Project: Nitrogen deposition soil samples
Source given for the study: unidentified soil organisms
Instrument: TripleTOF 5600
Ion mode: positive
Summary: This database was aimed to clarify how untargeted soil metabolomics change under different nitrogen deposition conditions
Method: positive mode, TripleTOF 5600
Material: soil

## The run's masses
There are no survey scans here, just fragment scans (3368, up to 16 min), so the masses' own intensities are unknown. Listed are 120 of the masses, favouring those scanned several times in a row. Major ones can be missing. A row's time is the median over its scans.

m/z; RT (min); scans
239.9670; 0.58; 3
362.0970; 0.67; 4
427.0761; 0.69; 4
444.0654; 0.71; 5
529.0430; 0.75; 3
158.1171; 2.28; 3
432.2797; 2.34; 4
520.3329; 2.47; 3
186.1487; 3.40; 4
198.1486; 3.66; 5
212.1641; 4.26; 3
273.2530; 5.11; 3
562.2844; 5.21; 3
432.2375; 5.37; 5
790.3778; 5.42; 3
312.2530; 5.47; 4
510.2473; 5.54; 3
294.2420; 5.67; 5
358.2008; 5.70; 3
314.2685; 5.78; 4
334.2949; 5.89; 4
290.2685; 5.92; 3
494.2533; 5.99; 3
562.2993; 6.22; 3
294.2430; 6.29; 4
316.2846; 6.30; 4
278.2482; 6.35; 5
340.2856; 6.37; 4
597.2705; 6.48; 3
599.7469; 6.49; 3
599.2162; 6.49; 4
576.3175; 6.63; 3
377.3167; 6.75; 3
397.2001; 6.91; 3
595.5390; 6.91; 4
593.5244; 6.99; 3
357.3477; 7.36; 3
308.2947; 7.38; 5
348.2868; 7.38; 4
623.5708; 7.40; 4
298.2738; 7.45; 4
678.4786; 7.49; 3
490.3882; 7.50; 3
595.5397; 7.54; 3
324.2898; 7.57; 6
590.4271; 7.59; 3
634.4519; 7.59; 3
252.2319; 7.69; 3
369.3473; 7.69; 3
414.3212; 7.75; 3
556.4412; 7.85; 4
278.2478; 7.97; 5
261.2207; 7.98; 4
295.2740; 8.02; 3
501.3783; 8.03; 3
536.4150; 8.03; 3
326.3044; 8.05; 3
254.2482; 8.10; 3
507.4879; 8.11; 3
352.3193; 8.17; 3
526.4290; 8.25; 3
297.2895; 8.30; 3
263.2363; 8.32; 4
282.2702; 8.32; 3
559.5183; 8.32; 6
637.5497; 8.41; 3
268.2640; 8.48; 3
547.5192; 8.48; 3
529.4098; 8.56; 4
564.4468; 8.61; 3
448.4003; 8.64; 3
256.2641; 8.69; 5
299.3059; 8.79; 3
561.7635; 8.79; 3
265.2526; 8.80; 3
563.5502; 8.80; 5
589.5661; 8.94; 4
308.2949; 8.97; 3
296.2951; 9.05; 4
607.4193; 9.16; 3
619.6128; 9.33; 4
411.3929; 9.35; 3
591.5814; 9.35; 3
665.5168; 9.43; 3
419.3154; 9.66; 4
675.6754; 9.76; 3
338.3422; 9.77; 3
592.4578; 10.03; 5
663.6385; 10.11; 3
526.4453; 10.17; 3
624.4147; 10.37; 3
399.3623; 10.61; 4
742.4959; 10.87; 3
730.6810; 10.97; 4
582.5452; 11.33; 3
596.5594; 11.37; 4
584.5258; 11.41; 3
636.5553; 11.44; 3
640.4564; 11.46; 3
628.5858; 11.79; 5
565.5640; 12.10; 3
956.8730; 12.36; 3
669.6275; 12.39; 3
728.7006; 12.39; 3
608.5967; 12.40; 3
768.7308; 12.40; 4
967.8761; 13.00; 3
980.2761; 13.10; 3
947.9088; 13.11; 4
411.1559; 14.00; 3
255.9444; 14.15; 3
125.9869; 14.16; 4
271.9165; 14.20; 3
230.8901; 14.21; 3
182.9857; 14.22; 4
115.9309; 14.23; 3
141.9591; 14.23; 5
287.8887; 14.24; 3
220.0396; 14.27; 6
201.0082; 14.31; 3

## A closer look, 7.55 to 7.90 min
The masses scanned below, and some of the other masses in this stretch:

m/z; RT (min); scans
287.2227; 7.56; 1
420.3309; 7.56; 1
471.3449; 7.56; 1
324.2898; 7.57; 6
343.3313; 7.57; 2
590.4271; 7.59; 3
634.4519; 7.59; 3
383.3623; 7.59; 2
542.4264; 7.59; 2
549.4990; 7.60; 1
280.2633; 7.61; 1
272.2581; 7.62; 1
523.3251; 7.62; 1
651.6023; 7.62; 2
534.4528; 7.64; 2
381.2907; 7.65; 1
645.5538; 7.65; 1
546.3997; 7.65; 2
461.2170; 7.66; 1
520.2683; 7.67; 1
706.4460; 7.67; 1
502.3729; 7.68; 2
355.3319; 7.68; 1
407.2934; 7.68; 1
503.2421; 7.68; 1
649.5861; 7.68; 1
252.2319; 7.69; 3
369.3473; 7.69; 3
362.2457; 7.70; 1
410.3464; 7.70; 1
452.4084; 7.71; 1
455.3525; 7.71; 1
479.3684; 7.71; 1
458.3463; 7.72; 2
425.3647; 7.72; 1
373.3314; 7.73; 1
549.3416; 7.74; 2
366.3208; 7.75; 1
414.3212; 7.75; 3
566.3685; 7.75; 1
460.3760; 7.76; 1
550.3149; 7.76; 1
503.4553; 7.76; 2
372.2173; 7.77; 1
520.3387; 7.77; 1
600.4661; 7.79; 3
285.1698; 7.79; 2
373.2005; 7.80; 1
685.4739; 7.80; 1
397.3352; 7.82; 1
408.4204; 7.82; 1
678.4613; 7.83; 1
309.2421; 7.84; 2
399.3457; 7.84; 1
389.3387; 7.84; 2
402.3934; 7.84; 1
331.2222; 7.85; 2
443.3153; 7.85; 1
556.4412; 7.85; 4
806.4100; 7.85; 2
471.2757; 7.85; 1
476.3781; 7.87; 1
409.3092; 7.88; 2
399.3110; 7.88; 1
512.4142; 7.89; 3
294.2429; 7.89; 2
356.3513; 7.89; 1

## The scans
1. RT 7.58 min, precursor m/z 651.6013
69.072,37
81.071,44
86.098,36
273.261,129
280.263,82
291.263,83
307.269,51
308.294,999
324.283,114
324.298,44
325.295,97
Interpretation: Best ion formula, uncertain: C40H79N2O4+. This scan alone may not settle the call.
Annotated peaks:
  308.294 C20H38NO+
  291.263 C15H35N2O3+
  280.263 C18H34NO+

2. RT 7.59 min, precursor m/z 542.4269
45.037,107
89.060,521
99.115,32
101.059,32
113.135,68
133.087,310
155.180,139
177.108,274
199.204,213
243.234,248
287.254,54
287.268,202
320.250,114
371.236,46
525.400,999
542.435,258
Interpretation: C27H60NO9+; most likely C27H56O9 as [M+NH4]+. No structure assigned. Likely class: Organooxygen compounds.
Annotated peaks:
  525.400 C27H57O9+ loss of NH3
  243.234 C15H31O2+
  199.204 C13H27O+
  155.180 C11H23+
  133.087 C6H13O3+
  89.060 C4H9O2+
Possible structures for C27H56O9 [M+NH4]+ (probability):
  CCCCCCCCCCCOCCOCCOCCOCCOCCOCCOCCOCCO (0.20)
  other (0.80)

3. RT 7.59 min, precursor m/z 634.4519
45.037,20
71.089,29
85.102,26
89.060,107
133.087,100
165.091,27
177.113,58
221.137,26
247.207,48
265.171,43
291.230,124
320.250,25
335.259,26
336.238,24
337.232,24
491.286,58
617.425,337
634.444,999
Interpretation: Neutral losses: NH3 to 617.425. By mass alone: 89.060 C4H9O2+, 85.102 C6H13+. Formula: undetermined. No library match.

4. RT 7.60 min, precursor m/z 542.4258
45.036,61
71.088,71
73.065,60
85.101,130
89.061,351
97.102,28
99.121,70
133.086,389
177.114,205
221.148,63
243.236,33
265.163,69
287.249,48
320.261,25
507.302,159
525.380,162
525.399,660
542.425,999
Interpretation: Composition C27H60NO9+; not identified further. This scan alone may not settle the call.
Annotated peaks:
  542.425 C27H60NO9+ (precursor)
  525.399 C27H57O9+ loss of NH3
  265.163 C12H25O6+
  133.086 C6H13O3+
  97.102 C7H13+
  85.101 C6H13+
  73.065 C4H9O+

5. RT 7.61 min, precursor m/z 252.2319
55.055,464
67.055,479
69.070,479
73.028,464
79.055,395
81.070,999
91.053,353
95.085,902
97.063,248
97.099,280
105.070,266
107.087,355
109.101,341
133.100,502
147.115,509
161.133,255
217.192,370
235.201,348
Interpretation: Composition C16H30NO+; not identified further.
Annotated peaks:
  109.101 C8H13+
  107.087 C8H11+
  105.070 C8H9+
  95.085 C7H11+
  91.053 C7H7+
  81.070 C6H9+
  79.055 C6H7+
  69.070 C5H9+
  67.055 C5H7+
  55.055 C4H7+

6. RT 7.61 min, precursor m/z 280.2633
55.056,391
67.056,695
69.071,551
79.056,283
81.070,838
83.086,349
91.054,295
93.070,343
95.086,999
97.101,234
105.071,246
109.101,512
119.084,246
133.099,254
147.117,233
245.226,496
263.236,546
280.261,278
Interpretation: Composition C18H34NO+; not identified further.
Annotated peaks:
  280.261 C18H34NO+ (precursor)
  263.236 C18H31O+ loss of NH3
  245.226 C18H29+ loss of H2O + NH3
  147.117 C11H15+
  109.101 C8H13+
  105.071 C8H9+
  97.101 C7H13+
  95.086 C7H11+
  93.070 C7H9+
  91.054 C7H7+
  83.086 C6H11+
  81.070 C6H9+

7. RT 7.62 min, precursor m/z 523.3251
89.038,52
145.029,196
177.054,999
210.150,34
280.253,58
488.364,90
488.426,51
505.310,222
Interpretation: Composition C29H47O8+; not identified further. Likely class: Cinnamic acids and derivatives.
Annotated peaks:
  177.054 C10H9O3+
  145.029 C9H5O2+
  89.038 C7H5+
Possible structures for C29H46O8 [M+H]+ (probability):
  COc1cc(C=CC(=O)OCCCCCCCCCCCCCCCC(=O)OC(CO)CO)ccc1O (0.15)
  COc1cc(C=CC(=O)OCCCCCCCCCCCCCCCC(=O)OCC(O)CO)ccc1O (in silico) (0.06)
  other (0.79)

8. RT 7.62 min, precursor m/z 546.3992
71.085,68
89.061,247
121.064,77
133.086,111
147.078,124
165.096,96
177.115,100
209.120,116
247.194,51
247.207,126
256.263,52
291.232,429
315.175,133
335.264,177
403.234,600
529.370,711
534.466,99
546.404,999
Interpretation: Composition C29H56NO8+; not identified further.
Annotated peaks:
  546.404 C29H56NO8+ (precursor)
  529.370 C29H53O8+ loss of NH3
  403.234 C20H35O8+
  291.232 C19H31O2+
  256.263 C16H34NO+
  247.207 C17H27O+
  121.064 C8H9O+
  71.085 C5H11+

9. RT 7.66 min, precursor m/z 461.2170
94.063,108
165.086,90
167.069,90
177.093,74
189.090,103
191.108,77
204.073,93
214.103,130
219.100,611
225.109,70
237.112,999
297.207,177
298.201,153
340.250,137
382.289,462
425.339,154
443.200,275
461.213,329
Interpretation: C25H33O8+; most likely C25H32O8 as [M+H]+. No structure assigned.

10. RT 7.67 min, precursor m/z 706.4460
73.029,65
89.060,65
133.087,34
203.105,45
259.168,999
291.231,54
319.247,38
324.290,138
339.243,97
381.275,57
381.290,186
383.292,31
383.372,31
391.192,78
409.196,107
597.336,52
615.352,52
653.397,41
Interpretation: By mass alone: 89.060 C4H9O2+, 73.029 C3H5O2+. Formula: undetermined. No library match.

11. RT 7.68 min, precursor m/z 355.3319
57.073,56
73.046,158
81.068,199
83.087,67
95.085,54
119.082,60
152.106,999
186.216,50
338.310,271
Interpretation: Best ion formula, uncertain: C21H43N2O2+.
Annotated peaks:
  152.106 C9H14NO+
  119.082 C4H11N2O2+
  95.085 C7H11+
  83.087 C6H11+
Possible structures for C21H42N2O2 [M+H]+ (probability):
  CCCCCCCCC(=O)CCCCCCCC(=O)NCCCCN (in silico) (0.14)
  other (0.86)

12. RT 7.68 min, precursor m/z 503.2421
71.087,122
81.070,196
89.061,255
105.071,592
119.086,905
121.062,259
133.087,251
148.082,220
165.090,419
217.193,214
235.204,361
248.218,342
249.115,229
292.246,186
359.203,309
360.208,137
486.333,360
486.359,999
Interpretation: Best ion formula, uncertain: C22H41NaO9P+. This spectrum alone may not be enough to confirm it.
Annotated peaks:
  165.090 C10H13O2+
  133.087 C6H13O3+
  121.062 C6H10NaO+
  119.086 C9H11+
  105.071 C8H9+
  81.070 C6H9+
  71.087 C5H11+

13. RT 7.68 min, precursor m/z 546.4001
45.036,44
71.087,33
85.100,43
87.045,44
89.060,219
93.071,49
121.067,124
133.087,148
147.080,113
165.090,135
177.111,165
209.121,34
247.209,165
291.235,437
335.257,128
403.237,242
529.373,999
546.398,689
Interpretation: C29H56NO8+; most likely C29H52O8 as [M+NH4]+. No structure assigned.
Annotated peaks:
  546.398 C29H56NO8+ (precursor)
  529.373 C29H53O8+ loss of NH3
  165.090 C10H13O2+
  147.080 C10H11O+
  93.071 C7H9+
  87.045 C4H7O2+
Possible structures for C29H52O8 [M+NH4]+ (probability):
  CCCCCCC(C)(C)c1ccc(OCCOCCOCCOCCOCCOCCOCCO)cc1 (0.31)
  CCCCCCCCCc1ccc(OCCOCCOCCOCCOCCOCCOCCO)cc1 (0.15)
  CCC(C)CCC(CC)c1ccc(OCCOCCOCCOCCOCCOCCOCCO)cc1 (0.05)
  CC(C)CCCCCCc1ccc(OCCOCCOCCOCCOCCOCCOCCO)cc1 (0.04)
  other (0.45)

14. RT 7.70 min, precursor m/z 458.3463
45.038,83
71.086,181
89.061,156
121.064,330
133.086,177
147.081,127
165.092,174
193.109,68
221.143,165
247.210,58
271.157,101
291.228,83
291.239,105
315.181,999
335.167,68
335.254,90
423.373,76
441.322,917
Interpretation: C25H48NO6+; most likely C25H44O6 as [M+NH4]+. No structure assigned. Likely class: Benzene and substituted derivatives.
Annotated peaks:
  441.322 C25H45O6+ loss of NH3
  315.181 C16H27O6+
  271.157 C14H23O5+
  193.109 C8H17O5+
  165.092 C10H13O2+
  147.081 C10H11O+
  121.064 C8H9O+
  71.086 C5H11+
Possible structures for C25H44O6 [M+NH4]+ (probability):
  CCCCCCC(C)(C)c1ccc(OCCOCCOCCOCCOCCO)cc1 (0.50)
  CCCCCCCCCc1ccc(OCCOCCOCCOCCOCCO)cc1 (0.06)
  CCC(C)CCC(CC)c1ccc(OCCOCCOCCOCCOCCO)cc1 (0.04)
  CCCCCC(C)(CC)c1ccc(OCCOCCOCCOCCOCCO)cc1 (0.04)
  other (0.36)

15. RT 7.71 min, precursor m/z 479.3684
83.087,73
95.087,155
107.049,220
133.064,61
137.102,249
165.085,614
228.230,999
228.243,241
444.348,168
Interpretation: By mass alone: 95.087 C7H11+, 83.087 C6H11+. Formula: undetermined. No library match.

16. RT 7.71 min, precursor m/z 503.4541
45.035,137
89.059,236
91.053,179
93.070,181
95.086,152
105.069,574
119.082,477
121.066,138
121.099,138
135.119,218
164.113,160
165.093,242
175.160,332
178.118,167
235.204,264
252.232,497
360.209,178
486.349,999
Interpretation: By mass alone: 121.066 C8H9O+, 95.086 C7H11+, 93.070 C7H9+, 89.059 C4H9O2+. Formula: undetermined. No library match.

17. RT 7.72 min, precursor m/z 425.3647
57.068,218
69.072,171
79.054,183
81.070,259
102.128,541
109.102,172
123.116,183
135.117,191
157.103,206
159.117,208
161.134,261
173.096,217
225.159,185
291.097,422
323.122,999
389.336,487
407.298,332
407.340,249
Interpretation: By mass alone: 157.103 C12H13+, 135.117 C10H15+, 109.102 C8H13+, 102.128 C6H16N+, 81.070 C6H9+, 79.054 C6H7+. Formula: undetermined. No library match.

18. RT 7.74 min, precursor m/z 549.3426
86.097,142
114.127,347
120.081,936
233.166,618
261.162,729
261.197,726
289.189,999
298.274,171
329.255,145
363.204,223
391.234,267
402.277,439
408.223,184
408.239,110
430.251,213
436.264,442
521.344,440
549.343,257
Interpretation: C32H45N4O4+; most likely C32H44N4O4 as [M+H]+. No structure assigned. Likely class: Carboxylic acids and derivatives.
Annotated peaks:
  549.343 C32H45N4O4+ (precursor)
  436.264 C31H34NO+
  430.251 C27H32N3O2+
  391.234 C20H31N4O4+
  329.255 C16H33N4O3+
  298.274 C18H36NO2+
  289.189 C12H25N4O4+
  261.197 C16H25N2O+
  233.166 C14H21N2O+
  120.081 C8H10N+
  114.127 C7H16N+
  86.097 C5H12N+

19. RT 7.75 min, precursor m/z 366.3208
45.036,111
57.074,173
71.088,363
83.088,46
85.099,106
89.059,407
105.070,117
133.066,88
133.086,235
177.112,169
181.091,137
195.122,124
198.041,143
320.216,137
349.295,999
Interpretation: C19H44NO5+; most likely C19H40O5 as [M+NH4]+. No structure assigned.
Annotated peaks:
  349.295 C19H41O5+ loss of NH3
  195.122 C8H19O5+
  105.070 C8H9+
Possible structures for C19H40O5 [M+NH4]+ (probability):
  2-[2-[2-(2-undecoxyethoxy)ethoxy]ethoxy]ethanol, CCCCCCCCCCCOCCOCCOCCOCCO (0.49)
  2-[2-[2-[2-(8-methyldecoxy)ethoxy]ethoxy]ethoxy]ethanol, CCC(C)CCCCCCCOCCOCCOCCOCCO (0.06)
  2-[2-[2-[2-(9-methyldecoxy)ethoxy]ethoxy]ethoxy]ethanol, CC(C)CCCCCCCCOCCOCCOCCOCCO (0.04)
  2-[2-[2-[2-(5-methyldecoxy)ethoxy]ethoxy]ethoxy]ethanol, CCCCCC(C)CCCCOCCOCCOCCOCCO (0.04)
  2-[2-[2-[2-(3-methyldecoxy)ethoxy]ethoxy]ethoxy]ethanol, CCCCCCCC(C)CCOCCOCCOCCOCCO (0.03)
  other (0.34)

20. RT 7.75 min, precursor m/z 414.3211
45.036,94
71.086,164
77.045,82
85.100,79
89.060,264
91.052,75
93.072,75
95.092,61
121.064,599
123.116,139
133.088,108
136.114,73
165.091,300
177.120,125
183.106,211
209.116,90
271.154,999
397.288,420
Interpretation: Composition C23H44NO5+; not identified further.
Annotated peaks:
  271.154 C14H23O5+
  165.091 C10H13O2+
  121.064 C8H9O+
  71.086 C5H11+

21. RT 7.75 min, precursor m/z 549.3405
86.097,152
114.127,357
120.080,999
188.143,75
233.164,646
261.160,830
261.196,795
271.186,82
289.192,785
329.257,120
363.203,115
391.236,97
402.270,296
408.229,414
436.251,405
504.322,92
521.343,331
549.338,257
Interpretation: C32H45N4O4+; most likely C32H44N4O4 as [M+H]+. No structure assigned. Likely class: Carboxylic acids and derivatives.
Annotated peaks:
  549.338 C32H45N4O4+ (precursor)
  504.322 C31H42N3O3+ loss of CH3NO
  408.229 C24H30N3O3+
  363.203 C18H27N4O4+
  289.192 C17H25N2O2+
  261.196 C16H25N2O+
  261.160 C15H21N2O2+
  233.164 C14H21N2O+
  188.143 C13H18N+
  120.080 C8H10N+
  114.127 C7H16N+
  86.097 C5H12N+

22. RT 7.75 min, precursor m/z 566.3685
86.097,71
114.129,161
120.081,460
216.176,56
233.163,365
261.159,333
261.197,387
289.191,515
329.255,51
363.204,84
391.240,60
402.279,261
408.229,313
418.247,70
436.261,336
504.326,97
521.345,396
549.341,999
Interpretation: Appears at about the same time as scan 18, and together they fit one molecule, C32H44N4O4, as [M+H]+ there and [M+NH4]+ here. So this ion is probably C32H48N5O4+.
Annotated peaks:
  549.341 C32H45N4O4+ loss of NH3
  504.326 C31H42N3O3+ loss of CH6N2O
  408.229 C24H30N3O3+
  363.204 C18H27N4O4+
  329.255 C16H33N4O3+
  289.191 C17H25N2O2+
  261.197 C16H25N2O+
  261.159 C15H21N2O2+
  216.176 C15H22N+
  120.081 C8H10N+
  114.129 C7H16N+
  86.097 C5H12N+

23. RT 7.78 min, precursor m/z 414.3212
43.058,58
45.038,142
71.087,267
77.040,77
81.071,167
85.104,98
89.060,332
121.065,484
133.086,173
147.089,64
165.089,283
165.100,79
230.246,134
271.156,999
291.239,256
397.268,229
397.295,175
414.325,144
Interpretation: Composition C23H44NO5+; not identified further.
Annotated peaks:
  414.325 C23H44NO5+ (precursor)
  397.295 C23H41O5+ loss of NH3
  271.156 C14H23O5+
  230.246 C14H32NO+
  121.065 C8H9O+
  81.071 C6H9+

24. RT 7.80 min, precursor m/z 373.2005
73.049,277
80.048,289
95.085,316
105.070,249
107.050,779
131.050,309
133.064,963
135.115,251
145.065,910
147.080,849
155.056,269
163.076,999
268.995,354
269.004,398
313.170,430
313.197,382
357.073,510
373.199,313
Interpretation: C22H29O5+; most likely C22H28O5 as [M+H]+. No structure assigned.
Annotated peaks:
  373.199 C22H29O5+ (precursor)
  163.076 C10H11O2+
  147.080 C10H11O+
  145.065 C10H9O+
  133.064 C9H9O+
  131.050 C9H7O+
  107.050 C7H7O+
  105.070 C8H9+
  95.085 C7H11+

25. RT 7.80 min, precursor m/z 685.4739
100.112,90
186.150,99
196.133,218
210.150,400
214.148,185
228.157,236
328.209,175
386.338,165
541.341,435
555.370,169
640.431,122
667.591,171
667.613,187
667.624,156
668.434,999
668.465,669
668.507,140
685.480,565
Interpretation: C35H65N4O9+; most likely C35H61N3O9 as [M+NH4]+. No structure assigned.

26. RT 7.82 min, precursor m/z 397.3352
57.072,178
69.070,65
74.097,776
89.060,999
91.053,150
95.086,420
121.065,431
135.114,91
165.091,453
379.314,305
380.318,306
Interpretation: By mass alone: 95.086 C7H11+, 89.060 C4H9O2+, 74.097 C4H12N+, 69.070 C5H9+. Formula: undetermined. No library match.

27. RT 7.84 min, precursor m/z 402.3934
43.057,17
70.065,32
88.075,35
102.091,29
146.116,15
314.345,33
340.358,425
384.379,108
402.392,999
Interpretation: Tentatively 2-[2-(2-hydroxyethoxy)ethyl-octadecylamino]ethanol, CCCCCCCCCCCCCCCCCCN(CCO)CCOCCO or a related isomer (C24H51NO3, [M+H]+). Likely class: Organonitrogen compounds.
Annotated peaks:
  402.392 C24H52NO3+ (precursor)
  340.358 C22H46NO+ loss of C2H6O2
  314.345 C20H44NO+ loss of C4H8O2
  102.091 C5H12NO+
  88.075 C4H10NO+
  70.065 C4H8N+

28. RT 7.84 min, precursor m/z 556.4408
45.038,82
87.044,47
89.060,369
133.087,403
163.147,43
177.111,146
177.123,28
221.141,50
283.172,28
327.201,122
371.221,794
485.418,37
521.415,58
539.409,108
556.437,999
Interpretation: By mass alone: 89.060 C4H9O2+, 87.044 C4H7O2+. Formula: undetermined. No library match.

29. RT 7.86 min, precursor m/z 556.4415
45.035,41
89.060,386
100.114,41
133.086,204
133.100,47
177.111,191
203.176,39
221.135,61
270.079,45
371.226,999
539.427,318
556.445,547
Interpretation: Likely Octaethylene glycol monododecyl ether, CCCCCCCCCCCCOCCOCCOCCOCCOCCOCCOCCOCCO or a close isomer (C28H58O9, [M+NH4]+). This scan alone may not settle the call.
Annotated peaks:
  556.445 C28H62NO9+ (precursor)
  371.226 C16H35O9+
  133.086 C6H13O3+
  89.060 C4H9O2+

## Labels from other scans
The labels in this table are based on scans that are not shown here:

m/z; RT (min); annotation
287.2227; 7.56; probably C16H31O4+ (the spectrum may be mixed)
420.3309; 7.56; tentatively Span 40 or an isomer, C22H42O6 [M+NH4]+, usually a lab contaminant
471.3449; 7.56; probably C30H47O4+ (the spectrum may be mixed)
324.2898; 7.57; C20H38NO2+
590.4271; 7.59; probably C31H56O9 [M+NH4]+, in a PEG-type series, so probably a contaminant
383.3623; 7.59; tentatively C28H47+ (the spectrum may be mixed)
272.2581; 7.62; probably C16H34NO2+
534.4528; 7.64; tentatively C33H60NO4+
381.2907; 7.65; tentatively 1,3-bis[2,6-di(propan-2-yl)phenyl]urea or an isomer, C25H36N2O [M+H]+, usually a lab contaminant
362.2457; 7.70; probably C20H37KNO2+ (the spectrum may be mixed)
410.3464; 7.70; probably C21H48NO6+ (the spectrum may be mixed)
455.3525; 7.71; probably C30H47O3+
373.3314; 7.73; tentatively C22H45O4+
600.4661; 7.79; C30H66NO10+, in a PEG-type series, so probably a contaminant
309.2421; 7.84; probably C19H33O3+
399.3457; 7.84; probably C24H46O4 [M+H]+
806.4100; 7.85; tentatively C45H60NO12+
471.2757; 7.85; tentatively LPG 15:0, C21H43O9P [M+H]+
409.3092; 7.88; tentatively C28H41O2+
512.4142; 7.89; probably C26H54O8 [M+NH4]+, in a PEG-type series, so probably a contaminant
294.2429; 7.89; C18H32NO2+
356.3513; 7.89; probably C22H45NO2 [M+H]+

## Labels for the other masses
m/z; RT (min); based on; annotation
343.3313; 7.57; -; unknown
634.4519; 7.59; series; probably a PEG-type polymer or detergent, in a series 44.026 Da apart in neutral mass
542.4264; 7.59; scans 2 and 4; probably C27H56O9 [M+NH4]+
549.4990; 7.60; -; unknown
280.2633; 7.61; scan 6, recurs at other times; C18H34NO+ (perhaps background, or a peak's tail)
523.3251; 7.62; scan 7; C29H47O8+
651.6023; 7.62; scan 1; tentatively C40H79N2O4+
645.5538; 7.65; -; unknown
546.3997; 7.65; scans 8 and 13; probably C29H52O8 [M+NH4]+, in a PEG-type series, so probably a contaminant
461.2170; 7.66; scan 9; probably C25H32O8 [M+H]+
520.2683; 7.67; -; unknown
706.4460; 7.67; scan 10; unknown
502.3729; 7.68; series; probably a PEG-type polymer or detergent, in a series 44.026 Da apart in neutral mass
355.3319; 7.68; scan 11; tentatively C21H43N2O2+
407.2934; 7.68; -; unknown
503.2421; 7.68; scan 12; tentatively C22H41NaO9P+
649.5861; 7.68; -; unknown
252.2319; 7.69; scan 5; C16H30NO+
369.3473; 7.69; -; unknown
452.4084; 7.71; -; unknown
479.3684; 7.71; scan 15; unknown
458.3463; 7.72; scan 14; probably C25H44O6 [M+NH4]+, in a PEG-type series, so probably a contaminant
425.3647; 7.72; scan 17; unknown
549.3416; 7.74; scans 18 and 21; probably C32H44N4O4 [M+H]+
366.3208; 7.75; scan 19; probably C19H40O5 [M+NH4]+
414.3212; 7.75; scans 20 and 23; C23H44NO5+, in a PEG-type series, so probably a contaminant
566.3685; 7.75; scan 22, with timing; probably [M+NH4]+ of the molecule that gives 549.3416 (C32H44N4O4)
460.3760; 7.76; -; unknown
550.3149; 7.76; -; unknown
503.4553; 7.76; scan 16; unknown
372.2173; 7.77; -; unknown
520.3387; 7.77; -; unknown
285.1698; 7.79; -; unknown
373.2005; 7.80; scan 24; probably C22H28O5 [M+H]+
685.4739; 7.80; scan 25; probably C35H61N3O9 [M+NH4]+
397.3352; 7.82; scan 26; unknown
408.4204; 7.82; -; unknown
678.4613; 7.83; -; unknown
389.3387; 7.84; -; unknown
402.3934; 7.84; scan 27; tentatively 2-[2-(2-hydroxyethoxy)ethyl-octadecylamino]ethanol or an isomer, C24H51NO3 [M+H]+, usually a lab contaminant
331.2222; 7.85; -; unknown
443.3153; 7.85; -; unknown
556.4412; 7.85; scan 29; likely Octaethylene glycol monododecyl ether or an isomer, C28H58O9 [M+NH4]+, usually a lab contaminant
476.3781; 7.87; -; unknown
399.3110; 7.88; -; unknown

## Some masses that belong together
- At 7.74 min, 2 masses probably come from one molecule, C32H44N4O4: 549.3416 [M+H]+ and 566.3685 [M+NH4]+.